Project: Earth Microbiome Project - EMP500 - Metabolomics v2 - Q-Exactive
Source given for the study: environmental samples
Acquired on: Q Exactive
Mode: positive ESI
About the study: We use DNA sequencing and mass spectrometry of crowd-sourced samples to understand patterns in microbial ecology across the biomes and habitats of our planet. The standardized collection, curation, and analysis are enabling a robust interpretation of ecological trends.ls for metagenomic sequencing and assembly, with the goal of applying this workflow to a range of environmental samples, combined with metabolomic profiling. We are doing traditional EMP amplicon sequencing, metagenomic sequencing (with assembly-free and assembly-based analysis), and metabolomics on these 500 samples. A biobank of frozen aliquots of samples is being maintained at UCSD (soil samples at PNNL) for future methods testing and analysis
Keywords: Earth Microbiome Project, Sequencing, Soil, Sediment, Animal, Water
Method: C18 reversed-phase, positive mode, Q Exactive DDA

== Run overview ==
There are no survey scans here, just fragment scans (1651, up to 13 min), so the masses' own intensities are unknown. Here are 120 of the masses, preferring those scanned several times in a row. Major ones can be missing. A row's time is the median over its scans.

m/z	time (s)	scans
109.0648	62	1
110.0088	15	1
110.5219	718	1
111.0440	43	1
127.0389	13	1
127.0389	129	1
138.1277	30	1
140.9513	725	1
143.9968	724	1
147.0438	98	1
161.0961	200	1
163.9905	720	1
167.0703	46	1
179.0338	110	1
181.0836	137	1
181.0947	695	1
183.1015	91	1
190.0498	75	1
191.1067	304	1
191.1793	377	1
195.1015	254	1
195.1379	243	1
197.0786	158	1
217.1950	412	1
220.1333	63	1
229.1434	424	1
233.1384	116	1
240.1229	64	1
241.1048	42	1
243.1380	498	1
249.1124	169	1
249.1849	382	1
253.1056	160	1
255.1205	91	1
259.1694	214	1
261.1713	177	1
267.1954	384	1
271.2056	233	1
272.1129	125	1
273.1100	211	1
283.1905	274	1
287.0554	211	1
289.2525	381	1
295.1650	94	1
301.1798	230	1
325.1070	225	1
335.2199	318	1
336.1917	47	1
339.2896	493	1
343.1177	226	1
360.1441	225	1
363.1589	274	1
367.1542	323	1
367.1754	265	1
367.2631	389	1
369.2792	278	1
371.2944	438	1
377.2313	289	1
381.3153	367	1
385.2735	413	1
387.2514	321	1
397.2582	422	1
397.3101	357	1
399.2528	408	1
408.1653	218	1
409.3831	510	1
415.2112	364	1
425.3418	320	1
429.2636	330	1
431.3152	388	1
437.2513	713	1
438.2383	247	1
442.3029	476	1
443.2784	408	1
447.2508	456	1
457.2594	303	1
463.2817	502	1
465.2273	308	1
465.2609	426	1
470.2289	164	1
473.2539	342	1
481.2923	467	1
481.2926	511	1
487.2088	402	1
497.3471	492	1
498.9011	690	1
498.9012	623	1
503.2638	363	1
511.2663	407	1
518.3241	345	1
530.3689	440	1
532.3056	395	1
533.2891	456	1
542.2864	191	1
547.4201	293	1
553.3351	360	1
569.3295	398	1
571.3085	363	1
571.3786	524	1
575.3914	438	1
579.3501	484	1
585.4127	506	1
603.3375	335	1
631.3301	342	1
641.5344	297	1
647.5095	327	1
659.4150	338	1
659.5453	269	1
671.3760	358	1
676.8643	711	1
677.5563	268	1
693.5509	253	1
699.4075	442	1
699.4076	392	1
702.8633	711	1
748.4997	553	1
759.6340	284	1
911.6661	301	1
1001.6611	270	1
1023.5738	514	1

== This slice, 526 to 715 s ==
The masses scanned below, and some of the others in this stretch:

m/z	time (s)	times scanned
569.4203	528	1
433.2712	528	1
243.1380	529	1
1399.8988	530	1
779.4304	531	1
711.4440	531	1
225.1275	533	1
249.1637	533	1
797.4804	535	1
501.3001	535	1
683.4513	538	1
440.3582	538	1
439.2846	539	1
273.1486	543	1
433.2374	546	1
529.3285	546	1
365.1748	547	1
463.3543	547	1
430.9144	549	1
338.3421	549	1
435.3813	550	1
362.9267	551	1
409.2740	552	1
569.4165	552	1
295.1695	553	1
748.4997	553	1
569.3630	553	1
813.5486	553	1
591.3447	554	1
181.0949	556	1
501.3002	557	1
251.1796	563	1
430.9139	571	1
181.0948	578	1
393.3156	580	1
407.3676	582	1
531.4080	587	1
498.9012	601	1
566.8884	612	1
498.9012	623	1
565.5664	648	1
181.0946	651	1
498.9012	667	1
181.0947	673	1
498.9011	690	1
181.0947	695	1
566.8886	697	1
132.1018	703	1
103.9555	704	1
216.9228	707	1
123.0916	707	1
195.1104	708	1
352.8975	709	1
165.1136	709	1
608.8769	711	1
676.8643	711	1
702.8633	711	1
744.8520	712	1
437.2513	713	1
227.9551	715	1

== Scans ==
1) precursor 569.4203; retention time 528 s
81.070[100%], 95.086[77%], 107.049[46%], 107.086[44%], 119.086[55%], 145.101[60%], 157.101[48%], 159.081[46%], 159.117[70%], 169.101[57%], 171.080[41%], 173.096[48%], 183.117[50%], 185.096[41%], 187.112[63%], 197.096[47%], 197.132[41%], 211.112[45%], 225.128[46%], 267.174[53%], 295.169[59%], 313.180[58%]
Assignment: Composition C36H57O5+; not identified further. (p = 0.98).
Peaks: m/z 81.070 C6H9+ | m/z 95.086 C7H11+ | m/z 107.049 C7H7O+ | m/z 107.086 C8H11+ | m/z 119.086 C9H11+ | m/z 157.101 C12H13+ | m/z 159.081 C11H11O+ | m/z 169.101 C13H13+ | m/z 171.080 C12H11O+ | m/z 173.096 C12H13O+ | m/z 183.117 C14H15+ | m/z 185.096 C13H13O+ | m/z 187.112 C13H15O+ | m/z 197.096 C14H13O+ | m/z 197.132 C15H17+ | m/z 211.112 C15H15O+ | m/z 225.128 C16H17O+ | m/z 267.174 C19H23O+ | m/z 295.169 C20H23O2+ | m/z 313.180 C20H25O3+

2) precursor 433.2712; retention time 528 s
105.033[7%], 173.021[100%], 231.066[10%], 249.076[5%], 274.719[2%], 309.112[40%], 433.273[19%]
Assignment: Composition C27H38NaO3+; not identified further. Another ion of the same compound would help confirm this. (p = 0.93).
Peaks: m/z 105.033 C7H5O+ | m/z 173.021 C8H6NaO3+ | m/z 433.273 C27H38NaO3+ (precursor)

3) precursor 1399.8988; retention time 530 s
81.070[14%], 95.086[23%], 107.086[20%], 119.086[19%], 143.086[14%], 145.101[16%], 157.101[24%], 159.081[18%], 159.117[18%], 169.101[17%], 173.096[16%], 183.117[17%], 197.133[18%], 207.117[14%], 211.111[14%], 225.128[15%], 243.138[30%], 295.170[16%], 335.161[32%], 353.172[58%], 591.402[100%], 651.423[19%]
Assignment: By mass alone: 169.101 C13H13+, 157.101 C12H13+, 143.086 C11H11+, 119.086 C9H11+, 107.086 C8H11+, 95.086 C7H11+, 81.070 C6H9+.

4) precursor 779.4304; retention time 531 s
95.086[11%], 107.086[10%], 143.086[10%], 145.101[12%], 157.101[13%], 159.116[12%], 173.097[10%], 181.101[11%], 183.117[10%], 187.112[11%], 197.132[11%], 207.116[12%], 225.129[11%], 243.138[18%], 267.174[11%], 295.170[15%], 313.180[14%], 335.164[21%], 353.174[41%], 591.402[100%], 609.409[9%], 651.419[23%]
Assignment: By mass alone: 157.101 C12H13+, 107.086 C8H11+, 95.086 C7H11+.

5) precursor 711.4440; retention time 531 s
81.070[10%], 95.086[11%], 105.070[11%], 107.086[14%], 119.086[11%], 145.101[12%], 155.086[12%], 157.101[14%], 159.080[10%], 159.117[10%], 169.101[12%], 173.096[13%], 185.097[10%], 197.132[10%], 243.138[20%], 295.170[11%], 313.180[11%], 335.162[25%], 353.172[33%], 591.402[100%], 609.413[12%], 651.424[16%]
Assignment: Formula candidates: C35H68O12P+ 0.70; C40H64NaO9+ 0.10. The first would be C35H67O12P as [M+H]+. Assuming C35H68O12P+: fragment formulas: 651.424 C33H64O10P+, 609.413 C31H62O9P+, 591.402 C31H60O8P+, 353.172 C15H30O7P+, 335.162 C15H28O6P+, 313.180 C20H25O3+, 295.170 C20H23O2+, 243.138 C16H19O2+, 197.132 C15H17+, 185.097 C13H13O+, 173.096 C12H13O+, 169.101 C13H13+, 159.080 C11H11O+, 157.101 C12H13+, 155.086 C12H11+, 119.086 C9H11+, 107.086 C8H11+, 105.070 C8H9+, 95.086 C7H11+, 81.070 C6H9+. Mass differences fit C2H4O2 to 651.424.

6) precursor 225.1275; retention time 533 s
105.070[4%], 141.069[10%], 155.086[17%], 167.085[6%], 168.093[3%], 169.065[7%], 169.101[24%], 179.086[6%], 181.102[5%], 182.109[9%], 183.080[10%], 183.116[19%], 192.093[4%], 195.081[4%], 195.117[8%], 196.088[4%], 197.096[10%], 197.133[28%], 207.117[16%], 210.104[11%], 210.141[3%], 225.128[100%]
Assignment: Composition C16H17O+; not identified further. (p = 1.00).
Peaks: m/z 105.070 C8H9+ | m/z 141.069 C11H9+ | m/z 155.086 C12H11+ | m/z 167.085 C13H11+ | m/z 168.093 C13H12+• | m/z 169.065 C12H9O+ | m/z 169.101 C13H13+ | m/z 179.086 C14H11+ | m/z 181.102 C14H13+ | m/z 182.109 C14H14+• | m/z 183.080 C13H11O+ | m/z 183.116 C14H15+ | m/z 192.093 C15H12+• | m/z 195.081 C14H11O+ | m/z 195.117 C15H15+ | m/z 196.088 C14H12O+• | m/z 197.096 C14H13O+ | m/z 197.133 C15H17+ | m/z 207.117 C16H15+ | m/z 210.104 C15H14O+• | m/z 225.128 C16H17O+ (precursor)

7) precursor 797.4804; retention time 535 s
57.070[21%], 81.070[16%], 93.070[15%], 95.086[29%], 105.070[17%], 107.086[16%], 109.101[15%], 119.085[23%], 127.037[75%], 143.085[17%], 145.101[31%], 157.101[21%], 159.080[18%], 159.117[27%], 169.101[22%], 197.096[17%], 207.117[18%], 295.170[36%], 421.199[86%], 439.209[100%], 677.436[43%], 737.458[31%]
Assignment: Mass differences fit C2H4O2 to 737.458. By mass alone: 169.101 C13H13+, 157.101 C12H13+, 143.085 C11H11+, 119.085 C9H11+, 109.101 C8H13+, 107.086 C8H11+, 105.070 C8H9+, 95.086 C7H11+, 93.070 C7H9+, 81.070 C6H9+, 57.070 C4H9+.

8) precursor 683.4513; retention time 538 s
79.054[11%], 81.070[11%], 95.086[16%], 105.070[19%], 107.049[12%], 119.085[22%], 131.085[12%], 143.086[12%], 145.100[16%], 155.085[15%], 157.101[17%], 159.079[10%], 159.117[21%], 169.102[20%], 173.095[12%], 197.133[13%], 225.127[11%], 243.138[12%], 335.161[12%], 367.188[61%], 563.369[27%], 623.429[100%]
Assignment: Mass differences fit C2H4O2 to 623.429. By mass alone: 169.102 C13H13+, 157.101 C12H13+, 155.085 C12H11+, 143.086 C11H11+, 131.085 C10H11+, 119.085 C9H11+, 107.049 C7H7O+, 105.070 C8H9+, 95.086 C7H11+, 81.070 C6H9+, 79.054 C6H7+.

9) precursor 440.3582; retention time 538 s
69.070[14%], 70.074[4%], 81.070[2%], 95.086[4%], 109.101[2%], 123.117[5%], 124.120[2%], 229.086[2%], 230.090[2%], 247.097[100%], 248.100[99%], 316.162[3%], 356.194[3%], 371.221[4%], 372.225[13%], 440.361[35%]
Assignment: Tentative composition C22H50NO7+. This spectrum alone may not be enough to confirm it. Some main peaks are unassigned, so the spectrum may be mixed.

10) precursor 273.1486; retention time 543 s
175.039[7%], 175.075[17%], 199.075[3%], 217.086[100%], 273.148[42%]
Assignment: Composition C17H21O3+; not identified further. (p = 0.99).
Peaks: m/z 175.039 C10H7O3+ | m/z 175.075 C11H11O2+ | m/z 217.086 C13H13O3+ | m/z 273.148 C17H21O3+ (precursor)

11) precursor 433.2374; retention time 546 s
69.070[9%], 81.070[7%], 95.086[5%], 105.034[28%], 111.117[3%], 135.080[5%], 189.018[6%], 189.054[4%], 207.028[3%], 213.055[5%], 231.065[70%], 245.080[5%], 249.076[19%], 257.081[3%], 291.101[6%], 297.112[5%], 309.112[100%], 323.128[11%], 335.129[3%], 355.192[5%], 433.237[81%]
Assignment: Ion C28H33O4+, likely [M+H]+ of C28H32O4; structure open. (p = 0.87). Class: Benzene and substituted derivatives.
Peaks: m/z 69.070 C5H9+ | m/z 81.070 C6H9+ | m/z 95.086 C7H11+ | m/z 105.034 C7H5O+ | m/z 135.080 C9H11O+ | m/z 189.054 C11H9O3+ | m/z 213.055 C13H9O3+ | m/z 231.065 C13H11O4+ | m/z 291.101 C19H15O3+ | m/z 297.112 C18H17O4+ | m/z 309.112 C19H17O4+ | m/z 323.128 C20H19O4+ | m/z 433.237 C28H33O4+ (precursor)
Ranked candidates for C28H32O4 [M+H]+: C=C(C)C(CC=C(C)C)Cc1c(O)c2c(c(C(=O)c3ccccc3)c1O)OC(C)(C)C=C2 (in silico): 4% | CC(C)=CCCC(C)=CCc1c(O)c2c(c(C(=O)c3ccccc3)c1O)OC(C)(C)C=C2 (in silico): 4% | CC(C)=CCCC(C)=CCc1c(O)c(C(=O)c2ccccc2)c(O)c2c1OC(C)(C)C=C2 (in silico): 3% | not listed: 89%

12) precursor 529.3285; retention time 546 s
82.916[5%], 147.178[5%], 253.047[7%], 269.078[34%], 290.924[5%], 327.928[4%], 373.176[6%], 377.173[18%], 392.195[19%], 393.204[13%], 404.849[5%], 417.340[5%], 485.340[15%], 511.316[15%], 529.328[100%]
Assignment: Formula candidates: C33H46NaO4+ 0.14.

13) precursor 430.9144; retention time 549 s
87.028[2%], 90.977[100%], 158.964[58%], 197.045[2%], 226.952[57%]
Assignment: Likely salt cluster ion. (p = 0.84)

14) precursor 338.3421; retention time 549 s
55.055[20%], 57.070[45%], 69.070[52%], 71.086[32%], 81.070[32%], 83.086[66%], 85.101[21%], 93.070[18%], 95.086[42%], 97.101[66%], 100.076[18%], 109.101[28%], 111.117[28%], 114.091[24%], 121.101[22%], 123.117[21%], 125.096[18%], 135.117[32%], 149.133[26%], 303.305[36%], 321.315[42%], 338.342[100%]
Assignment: Ion C22H44NO+, likely [M+H]+ of C22H43NO; structure open. (p = 0.95). Class: Fatty Acyls.
Peaks: m/z 55.055 C4H7+ | m/z 57.070 C4H9+ | m/z 69.070 C5H9+ | m/z 71.086 C5H11+ | m/z 81.070 C6H9+ | m/z 83.086 C6H11+ | m/z 85.101 C6H13+ | m/z 93.070 C7H9+ | m/z 95.086 C7H11+ | m/z 97.101 C7H13+ | m/z 100.076 C5H10NO+ | m/z 109.101 C8H13+ | m/z 111.117 C8H15+ | m/z 114.091 C6H12NO+ | m/z 123.117 C9H15+ | m/z 125.096 C8H13O+ | m/z 149.133 C11H17+ | m/z 303.305 C22H39+ | m/z 321.315 C22H41O+ | m/z 338.342 C22H44NO+ (precursor)

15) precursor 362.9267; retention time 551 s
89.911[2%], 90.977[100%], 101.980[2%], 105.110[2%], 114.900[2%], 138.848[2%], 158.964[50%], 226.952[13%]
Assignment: Likely salt cluster ion. (p = 0.94)

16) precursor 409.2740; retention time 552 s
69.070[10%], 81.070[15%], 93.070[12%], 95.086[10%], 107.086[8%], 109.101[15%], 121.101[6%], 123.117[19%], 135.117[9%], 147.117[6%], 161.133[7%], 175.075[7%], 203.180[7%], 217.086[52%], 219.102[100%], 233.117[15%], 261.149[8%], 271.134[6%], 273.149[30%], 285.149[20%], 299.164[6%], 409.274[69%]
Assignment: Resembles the [M+H-H2O]+ spectrum of 4-hydroxy-3-[(2E,6E)-4-hydroxy-3,7,11-trimethyldodeca-2,6,10-trienyl]benzoic acid (CC(C)=CCCC(C)=CCC(O)C(C)=CCc1cc(C(=O)O)ccc1O, m/z 341.2111); the precursor differs by +C5H8. 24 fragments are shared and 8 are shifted. Ion formula C27H37O3+. Treat the relationship as a lead only.
Peaks: m/z 69.070 C5H9+ | m/z 81.070 C6H9+ | m/z 93.070 C7H9+ | m/z 95.086 C7H11+ | m/z 107.086 C8H11+ | m/z 109.101 C8H13+ | m/z 123.117 C9H15+ | m/z 147.117 C11H15+ | m/z 161.133 C12H17+ | m/z 203.180 C15H23+ | m/z 217.086 C13H13O3+ | m/z 219.102 C13H15O3+ | m/z 233.117 C14H17O3+ | m/z 261.149 C16H21O3+ | m/z 271.134 C17H19O3+ | m/z 285.149 C18H21O3+ | m/z 299.164 C19H23O3+ | m/z 409.274 C27H37O3+ (precursor)

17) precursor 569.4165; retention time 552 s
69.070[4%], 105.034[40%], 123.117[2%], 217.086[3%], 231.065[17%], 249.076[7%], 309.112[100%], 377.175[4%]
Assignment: Formula candidates: C29H62O8P+ 0.15.

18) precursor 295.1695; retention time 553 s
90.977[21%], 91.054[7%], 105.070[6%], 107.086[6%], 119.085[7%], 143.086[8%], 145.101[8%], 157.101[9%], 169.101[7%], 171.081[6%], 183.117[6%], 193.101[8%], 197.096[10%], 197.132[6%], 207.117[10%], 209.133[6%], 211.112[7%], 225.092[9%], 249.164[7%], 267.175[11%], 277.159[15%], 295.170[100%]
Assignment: Composition C20H23O2+; not identified further. (p = 0.98).
Peaks: m/z 91.054 C7H7+ | m/z 105.070 C8H9+ | m/z 107.086 C8H11+ | m/z 119.085 C9H11+ | m/z 143.086 C11H11+ | m/z 157.101 C12H13+ | m/z 169.101 C13H13+ | m/z 171.081 C12H11O+ | m/z 183.117 C14H15+ | m/z 193.101 C15H13+ | m/z 197.096 C14H13O+ | m/z 197.132 C15H17+ | m/z 207.117 C16H15+ | m/z 209.133 C16H17+ | m/z 211.112 C15H15O+ | m/z 225.092 C15H13O2+ | m/z 249.164 C19H21+ | m/z 267.175 C19H23O+ | m/z 277.159 C20H21O+ | m/z 295.170 C20H23O2+ (precursor)

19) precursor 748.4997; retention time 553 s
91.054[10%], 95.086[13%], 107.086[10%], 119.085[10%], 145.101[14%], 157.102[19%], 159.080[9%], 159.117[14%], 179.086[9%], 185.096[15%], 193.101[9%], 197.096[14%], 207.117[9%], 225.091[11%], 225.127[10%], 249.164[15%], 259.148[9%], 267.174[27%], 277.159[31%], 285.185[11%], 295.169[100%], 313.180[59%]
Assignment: Tentative composition C42H70NO10+. (p = 0.83).
Peaks: m/z 91.054 C7H7+ | m/z 95.086 C7H11+ | m/z 107.086 C8H11+ | m/z 119.085 C9H11+ | m/z 157.102 C12H13+ | m/z 159.080 C11H11O+ | m/z 179.086 C14H11+ | m/z 185.096 C13H13O+ | m/z 193.101 C15H13+ | m/z 197.096 C14H13O+ | m/z 207.117 C16H15+ | m/z 225.091 C15H13O2+ | m/z 225.127 C16H17O+ | m/z 249.164 C19H21+ | m/z 259.148 C20H19+ | m/z 267.174 C19H23O+ | m/z 277.159 C20H21O+ | m/z 285.185 C19H25O2+ | m/z 295.169 C20H23O2+ | m/z 313.180 C20H25O3+

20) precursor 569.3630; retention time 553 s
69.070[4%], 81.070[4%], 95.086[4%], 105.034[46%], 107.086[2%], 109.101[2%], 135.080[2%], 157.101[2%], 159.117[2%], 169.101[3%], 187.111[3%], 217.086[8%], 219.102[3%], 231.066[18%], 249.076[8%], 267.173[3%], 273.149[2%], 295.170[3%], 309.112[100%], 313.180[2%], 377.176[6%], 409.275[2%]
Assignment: Composition C38H49O4+; not identified further. (p = 0.99).
Peaks: m/z 105.034 C7H5O+ | m/z 217.086 C13H13O3+ | m/z 231.066 C13H11O4+ | m/z 309.112 C19H17O4+ | m/z 377.176 C24H25O4+

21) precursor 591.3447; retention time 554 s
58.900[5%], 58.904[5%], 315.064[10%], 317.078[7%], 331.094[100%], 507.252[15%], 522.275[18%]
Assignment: Tentative composition C38H48NaO4+. (p = 0.65).
Peaks: m/z 315.064 C20H11O4+ | m/z 317.078 C18H14NaO4+ | m/z 331.094 C19H16NaO4+ | m/z 507.252 C32H36NaO4+ | m/z 522.275 C33H39NaO4+•

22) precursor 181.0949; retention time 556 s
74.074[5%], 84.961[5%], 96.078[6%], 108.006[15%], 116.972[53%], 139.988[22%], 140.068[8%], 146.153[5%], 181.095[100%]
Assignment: Tentative composition C7H14N2NaO2+.

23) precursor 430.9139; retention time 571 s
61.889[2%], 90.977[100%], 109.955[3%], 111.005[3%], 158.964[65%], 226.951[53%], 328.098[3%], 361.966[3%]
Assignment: Likely salt cluster ion. (p = 0.84)

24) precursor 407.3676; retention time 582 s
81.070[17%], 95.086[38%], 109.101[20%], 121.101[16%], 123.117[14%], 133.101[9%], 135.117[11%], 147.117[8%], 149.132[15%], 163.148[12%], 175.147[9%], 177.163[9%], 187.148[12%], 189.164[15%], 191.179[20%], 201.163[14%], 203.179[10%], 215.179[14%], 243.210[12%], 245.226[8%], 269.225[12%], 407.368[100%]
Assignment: Tentative composition C30H47+. (p = 0.86).
Peaks: m/z 81.070 C6H9+ | m/z 95.086 C7H11+ | m/z 109.101 C8H13+ | m/z 123.117 C9H15+ | m/z 147.117 C11H15+ | m/z 149.132 C11H17+ | m/z 163.148 C12H19+ | m/z 175.147 C13H19+ | m/z 177.163 C13H21+ | m/z 187.148 C14H19+ | m/z 189.164 C14H21+ | m/z 191.179 C14H23+ | m/z 201.163 C15H21+ | m/z 203.179 C15H23+ | m/z 215.179 C16H23+ | m/z 245.226 C18H29+ | m/z 407.368 C30H47+ (precursor)

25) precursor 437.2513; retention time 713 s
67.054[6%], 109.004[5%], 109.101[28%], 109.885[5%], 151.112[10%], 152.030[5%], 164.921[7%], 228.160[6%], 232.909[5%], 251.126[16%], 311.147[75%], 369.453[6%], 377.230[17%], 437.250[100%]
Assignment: Tentative composition C22H38NaO7+. (p = 0.70).
Peaks: m/z 67.054 C5H7+ | m/z 109.101 C8H13+ | m/z 151.112 C10H15O+ | m/z 251.126 C12H20NaO4+ | m/z 311.147 C14H24NaO6+ | m/z 377.230 C20H34NaO5+ | m/z 437.250 C22H38NaO7+ (precursor)

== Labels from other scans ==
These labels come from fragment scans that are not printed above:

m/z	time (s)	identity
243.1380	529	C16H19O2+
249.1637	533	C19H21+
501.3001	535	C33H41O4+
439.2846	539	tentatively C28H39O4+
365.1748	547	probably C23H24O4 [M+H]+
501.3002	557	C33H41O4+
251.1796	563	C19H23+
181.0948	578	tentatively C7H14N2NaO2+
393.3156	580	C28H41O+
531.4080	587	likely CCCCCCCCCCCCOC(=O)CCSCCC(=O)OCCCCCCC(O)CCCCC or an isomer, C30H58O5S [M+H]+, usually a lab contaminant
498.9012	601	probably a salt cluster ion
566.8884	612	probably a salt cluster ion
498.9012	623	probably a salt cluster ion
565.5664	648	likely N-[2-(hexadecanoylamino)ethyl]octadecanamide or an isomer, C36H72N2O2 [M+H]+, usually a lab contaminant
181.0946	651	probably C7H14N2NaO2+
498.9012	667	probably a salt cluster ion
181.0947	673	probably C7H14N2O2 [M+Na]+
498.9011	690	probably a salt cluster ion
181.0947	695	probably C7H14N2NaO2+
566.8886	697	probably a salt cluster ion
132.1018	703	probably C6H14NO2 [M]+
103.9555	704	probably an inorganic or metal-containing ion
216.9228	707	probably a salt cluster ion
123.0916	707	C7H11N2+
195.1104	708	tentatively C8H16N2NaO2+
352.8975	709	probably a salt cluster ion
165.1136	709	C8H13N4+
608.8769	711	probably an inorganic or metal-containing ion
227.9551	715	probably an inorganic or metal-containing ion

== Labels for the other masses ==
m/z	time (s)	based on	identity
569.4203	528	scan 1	C36H57O5+
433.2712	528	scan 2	probably C27H38NaO3+
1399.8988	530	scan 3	unknown
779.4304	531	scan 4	unknown
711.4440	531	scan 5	unknown
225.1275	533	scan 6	C16H17O+
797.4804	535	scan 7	unknown
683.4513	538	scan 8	unknown
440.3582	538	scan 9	tentatively C22H50NO7+ (the spectrum may be mixed)
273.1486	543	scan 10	C17H21O3+
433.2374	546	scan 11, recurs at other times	probably C28H32O4 [M+H]+ (perhaps background, or a peak's tail)
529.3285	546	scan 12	unknown
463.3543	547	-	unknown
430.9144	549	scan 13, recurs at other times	probably a salt cluster ion (perhaps background, or a peak's tail)
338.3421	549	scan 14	probably C22H43NO [M+H]+
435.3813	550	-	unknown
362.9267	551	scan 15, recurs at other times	probably a salt cluster ion (perhaps background, or a peak's tail)
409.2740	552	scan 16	C27H37O3+
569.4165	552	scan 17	unknown
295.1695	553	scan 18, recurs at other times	C20H23O2+ (perhaps background, or a peak's tail)
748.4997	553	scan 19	tentatively C42H70NO10+
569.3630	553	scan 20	C38H49O4+
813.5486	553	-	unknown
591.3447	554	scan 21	tentatively C38H48NaO4+
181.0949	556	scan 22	tentatively C7H14N2NaO2+
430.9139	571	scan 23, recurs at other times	probably a salt cluster ion (perhaps background, or a peak's tail)
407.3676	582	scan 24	tentatively C30H47+
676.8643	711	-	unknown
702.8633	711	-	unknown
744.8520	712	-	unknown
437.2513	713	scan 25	tentatively C22H38NaO7+